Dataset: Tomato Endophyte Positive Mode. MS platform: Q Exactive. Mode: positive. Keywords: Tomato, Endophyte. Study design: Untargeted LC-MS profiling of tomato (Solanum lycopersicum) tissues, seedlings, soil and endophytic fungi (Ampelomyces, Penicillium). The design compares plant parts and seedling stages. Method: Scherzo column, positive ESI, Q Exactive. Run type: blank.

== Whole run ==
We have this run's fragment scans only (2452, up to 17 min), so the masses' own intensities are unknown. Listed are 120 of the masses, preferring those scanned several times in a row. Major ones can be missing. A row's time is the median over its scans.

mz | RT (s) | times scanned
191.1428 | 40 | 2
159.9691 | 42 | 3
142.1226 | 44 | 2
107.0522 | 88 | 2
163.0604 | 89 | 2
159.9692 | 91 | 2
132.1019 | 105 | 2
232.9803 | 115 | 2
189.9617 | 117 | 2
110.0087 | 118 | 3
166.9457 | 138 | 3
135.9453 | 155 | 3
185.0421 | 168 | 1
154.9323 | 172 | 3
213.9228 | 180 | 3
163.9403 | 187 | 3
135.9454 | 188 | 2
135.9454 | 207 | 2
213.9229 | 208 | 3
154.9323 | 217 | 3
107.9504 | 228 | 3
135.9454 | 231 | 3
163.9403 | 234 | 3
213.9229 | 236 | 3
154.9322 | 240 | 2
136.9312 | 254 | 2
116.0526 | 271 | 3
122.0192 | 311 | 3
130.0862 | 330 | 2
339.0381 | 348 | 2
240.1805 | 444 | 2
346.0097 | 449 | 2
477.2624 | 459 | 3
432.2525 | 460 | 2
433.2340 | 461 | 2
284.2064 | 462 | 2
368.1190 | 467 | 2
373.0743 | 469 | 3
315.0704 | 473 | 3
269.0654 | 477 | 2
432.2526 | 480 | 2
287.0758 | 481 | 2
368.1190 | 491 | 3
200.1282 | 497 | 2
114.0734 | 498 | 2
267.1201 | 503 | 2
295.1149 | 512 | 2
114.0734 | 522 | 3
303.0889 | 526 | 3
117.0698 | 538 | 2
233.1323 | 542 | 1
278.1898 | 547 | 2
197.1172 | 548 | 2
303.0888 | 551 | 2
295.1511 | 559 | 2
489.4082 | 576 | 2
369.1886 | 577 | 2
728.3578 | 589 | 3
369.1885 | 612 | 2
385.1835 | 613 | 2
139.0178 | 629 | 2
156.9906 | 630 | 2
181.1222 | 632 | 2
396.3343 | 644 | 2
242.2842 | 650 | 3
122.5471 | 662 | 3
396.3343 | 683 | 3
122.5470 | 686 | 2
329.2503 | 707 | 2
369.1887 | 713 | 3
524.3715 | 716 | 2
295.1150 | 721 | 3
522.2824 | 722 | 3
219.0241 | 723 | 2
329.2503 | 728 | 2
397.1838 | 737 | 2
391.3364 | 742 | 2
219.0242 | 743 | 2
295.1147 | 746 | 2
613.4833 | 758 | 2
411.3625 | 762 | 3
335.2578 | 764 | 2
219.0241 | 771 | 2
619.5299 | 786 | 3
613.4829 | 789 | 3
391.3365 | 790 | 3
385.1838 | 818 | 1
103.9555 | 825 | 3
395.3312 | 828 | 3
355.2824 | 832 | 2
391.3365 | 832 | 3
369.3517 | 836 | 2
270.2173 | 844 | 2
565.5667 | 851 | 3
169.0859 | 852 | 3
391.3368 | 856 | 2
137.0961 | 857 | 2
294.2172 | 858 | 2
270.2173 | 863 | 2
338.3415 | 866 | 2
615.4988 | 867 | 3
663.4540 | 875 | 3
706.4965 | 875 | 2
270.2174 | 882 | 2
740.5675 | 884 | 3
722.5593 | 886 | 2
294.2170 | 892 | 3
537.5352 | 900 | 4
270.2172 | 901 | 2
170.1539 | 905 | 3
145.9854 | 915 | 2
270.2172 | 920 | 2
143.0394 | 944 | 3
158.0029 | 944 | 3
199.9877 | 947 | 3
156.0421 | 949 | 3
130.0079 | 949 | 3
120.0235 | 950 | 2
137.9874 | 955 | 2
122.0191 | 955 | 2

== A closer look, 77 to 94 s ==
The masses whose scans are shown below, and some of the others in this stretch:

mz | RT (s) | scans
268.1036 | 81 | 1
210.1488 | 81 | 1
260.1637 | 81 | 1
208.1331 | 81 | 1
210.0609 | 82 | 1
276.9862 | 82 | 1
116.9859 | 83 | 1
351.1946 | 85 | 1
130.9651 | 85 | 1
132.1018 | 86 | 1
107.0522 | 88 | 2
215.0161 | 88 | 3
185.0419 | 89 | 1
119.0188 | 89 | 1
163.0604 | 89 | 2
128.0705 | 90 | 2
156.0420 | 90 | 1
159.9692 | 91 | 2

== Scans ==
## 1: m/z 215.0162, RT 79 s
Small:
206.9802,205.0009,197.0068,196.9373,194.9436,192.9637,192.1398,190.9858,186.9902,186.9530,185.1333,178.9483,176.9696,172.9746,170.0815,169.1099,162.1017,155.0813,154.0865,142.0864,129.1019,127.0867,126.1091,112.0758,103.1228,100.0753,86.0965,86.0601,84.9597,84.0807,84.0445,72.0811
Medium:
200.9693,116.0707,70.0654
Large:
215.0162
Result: Reads as inorganic or metal-containing ion. A better scan would help confirm this.

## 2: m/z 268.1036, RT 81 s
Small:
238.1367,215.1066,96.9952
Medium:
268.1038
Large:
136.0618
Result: Neutral losses: C5H8O4 to 136.0618. By mass alone: 136.0618 C5H6N5+. Commonly read as 136.0618 (protonated adenine), though other structures fit. Ranked ion formulas (unconfirmed): C10H14N5O4+ 0.21. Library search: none.

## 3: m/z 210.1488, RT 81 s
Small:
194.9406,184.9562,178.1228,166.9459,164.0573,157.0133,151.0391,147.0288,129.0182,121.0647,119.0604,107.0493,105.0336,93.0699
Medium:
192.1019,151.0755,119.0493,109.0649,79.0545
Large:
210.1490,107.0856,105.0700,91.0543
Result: Composition C12H20NO2+; not identified further.
Fragment ions:
m/z 79.0545 C6H7+
m/z 91.0543 C7H7+
m/z 93.0699 C7H9+
m/z 105.0700 C8H9+
m/z 107.0856 C8H11+
m/z 109.0649 C7H9O+
m/z 121.0647 C8H9O+ (C4H11NO lost)
m/z 151.0755 C9H11O2+ (C3H9N lost)
m/z 178.1228 C11H16NO+ (CH4O lost)
m/z 210.1490 C12H20NO2+ precursor

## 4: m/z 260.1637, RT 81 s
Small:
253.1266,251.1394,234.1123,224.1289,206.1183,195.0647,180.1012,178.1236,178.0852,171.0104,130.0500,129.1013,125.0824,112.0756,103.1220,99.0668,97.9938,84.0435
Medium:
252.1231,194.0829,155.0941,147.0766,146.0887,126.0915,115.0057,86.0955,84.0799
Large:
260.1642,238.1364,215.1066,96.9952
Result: Neutral losses: C2H7N to 215.1066. By mass alone: 126.0915 C7H12NO+, 112.0756 C6H10NO+. No formula scored well. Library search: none.

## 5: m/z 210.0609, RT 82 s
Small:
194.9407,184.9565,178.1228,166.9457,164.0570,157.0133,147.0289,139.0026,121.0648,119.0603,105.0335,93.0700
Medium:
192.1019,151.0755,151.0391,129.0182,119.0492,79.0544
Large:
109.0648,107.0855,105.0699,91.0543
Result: Tentative composition C6H12NO7+. This spectrum alone may not be enough to confirm it. Much of the strong signal is not assigned to this ion.

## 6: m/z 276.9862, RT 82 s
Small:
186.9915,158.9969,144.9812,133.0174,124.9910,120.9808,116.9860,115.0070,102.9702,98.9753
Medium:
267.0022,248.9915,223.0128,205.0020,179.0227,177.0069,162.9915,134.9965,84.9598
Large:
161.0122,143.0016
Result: Likely calcium adduct ion: CaC7H9O9+.

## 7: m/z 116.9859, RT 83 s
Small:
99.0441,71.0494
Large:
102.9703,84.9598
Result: Likely calcium adduct ion: CaC2H5O3+.

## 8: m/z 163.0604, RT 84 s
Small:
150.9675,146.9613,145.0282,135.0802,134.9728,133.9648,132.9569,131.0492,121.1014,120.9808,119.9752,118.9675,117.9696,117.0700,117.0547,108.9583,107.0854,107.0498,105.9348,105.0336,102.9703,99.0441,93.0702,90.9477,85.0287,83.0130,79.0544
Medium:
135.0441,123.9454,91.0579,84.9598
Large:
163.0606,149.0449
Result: Tentative composition C6H11O5+.
Fragment ions:
m/z 99.0441 C5H7O2+ (CH2O2 + H2O lost)
m/z 117.0547 C5H9O3+ (CH2O2 lost)
m/z 149.0449 C5H9O5+ (CH2 lost)
m/z 163.0606 C6H11O5+ precursor

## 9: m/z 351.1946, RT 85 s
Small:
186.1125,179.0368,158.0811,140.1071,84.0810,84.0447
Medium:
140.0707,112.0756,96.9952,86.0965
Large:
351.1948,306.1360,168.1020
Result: Neutral losses: C2H7N to 306.1360. By mass alone: 140.0707 C7H10NO2+, 112.0756 C6H10NO+, 86.0965 C5H12N+. Commonly read as 86.0965 (leucine or isoleucine immonium), though other structures fit. No formula scored well. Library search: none.

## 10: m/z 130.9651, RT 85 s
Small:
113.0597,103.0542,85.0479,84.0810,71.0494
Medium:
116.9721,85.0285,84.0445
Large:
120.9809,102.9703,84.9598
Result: Reads as inorganic or metal-containing ion.

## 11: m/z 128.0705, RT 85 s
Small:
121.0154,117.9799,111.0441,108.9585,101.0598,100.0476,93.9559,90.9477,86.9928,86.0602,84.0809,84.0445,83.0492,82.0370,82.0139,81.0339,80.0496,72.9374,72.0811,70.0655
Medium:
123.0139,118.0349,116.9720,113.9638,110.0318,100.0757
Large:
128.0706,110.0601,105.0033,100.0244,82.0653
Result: Composition C6H10NO2+; not identified further.

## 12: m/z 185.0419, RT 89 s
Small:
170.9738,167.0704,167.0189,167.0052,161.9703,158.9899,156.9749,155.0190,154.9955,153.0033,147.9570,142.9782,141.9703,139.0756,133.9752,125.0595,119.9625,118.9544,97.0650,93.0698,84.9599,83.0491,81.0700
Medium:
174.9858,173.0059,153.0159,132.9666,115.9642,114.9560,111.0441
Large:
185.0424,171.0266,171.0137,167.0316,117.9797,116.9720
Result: Tentative composition C6H10NaO5+. A better scan would help confirm this.

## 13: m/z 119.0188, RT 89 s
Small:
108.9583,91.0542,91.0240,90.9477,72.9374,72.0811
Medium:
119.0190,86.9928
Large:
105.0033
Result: Likely magnesium adduct ion: MgC2H7O4+.

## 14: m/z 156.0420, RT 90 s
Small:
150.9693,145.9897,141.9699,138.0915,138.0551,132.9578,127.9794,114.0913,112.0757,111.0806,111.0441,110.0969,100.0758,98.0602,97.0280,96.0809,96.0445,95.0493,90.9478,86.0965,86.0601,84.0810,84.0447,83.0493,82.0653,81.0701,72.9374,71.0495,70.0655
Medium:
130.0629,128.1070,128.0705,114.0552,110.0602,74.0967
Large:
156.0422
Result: By mass alone: 111.0441 C6H7O2+, 83.0493 C5H7O+. No formula scored well. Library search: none.

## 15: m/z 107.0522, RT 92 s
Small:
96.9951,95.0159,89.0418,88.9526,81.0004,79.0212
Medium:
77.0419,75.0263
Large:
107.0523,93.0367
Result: Neutral losses: CH2O to 77.0419, CH4O to 75.0263. Ranked ion formulas (unconfirmed): C4H11OS+ 0.71. The first would be C4H10OS as [M+H]+. Under C4H11OS+: assigned ions: 93.0367 C3H9OS+, 89.0418 C4H9S+, 79.0212 C2H7OS+, 77.0419 C3H9S+, 75.0263 C3H7S+. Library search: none.

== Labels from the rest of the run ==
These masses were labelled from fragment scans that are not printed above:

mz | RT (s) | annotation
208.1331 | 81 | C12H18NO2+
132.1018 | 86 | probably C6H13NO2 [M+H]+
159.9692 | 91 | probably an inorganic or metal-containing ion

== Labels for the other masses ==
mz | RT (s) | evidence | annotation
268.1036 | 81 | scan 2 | no label
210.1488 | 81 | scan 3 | C12H20NO2+
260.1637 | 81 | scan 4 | no label
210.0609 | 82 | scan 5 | tentatively C6H12NO7+ (the spectrum may be mixed)
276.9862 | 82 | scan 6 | probably a calcium adduct ion
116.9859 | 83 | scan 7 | probably a calcium adduct ion
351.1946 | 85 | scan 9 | no label
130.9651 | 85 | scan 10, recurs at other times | probably an inorganic or metal-containing ion (perhaps background, or a peak's tail)
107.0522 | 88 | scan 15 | no label
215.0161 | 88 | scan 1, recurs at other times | probably an inorganic or metal-containing ion (perhaps background, or a peak's tail)
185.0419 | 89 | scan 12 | tentatively C6H10NaO5+
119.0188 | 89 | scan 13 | probably a magnesium adduct ion
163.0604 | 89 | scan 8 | tentatively C6H11O5+
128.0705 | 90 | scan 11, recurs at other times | probably C6H10NO2+ (perhaps background, or a peak's tail)
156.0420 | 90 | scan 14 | no label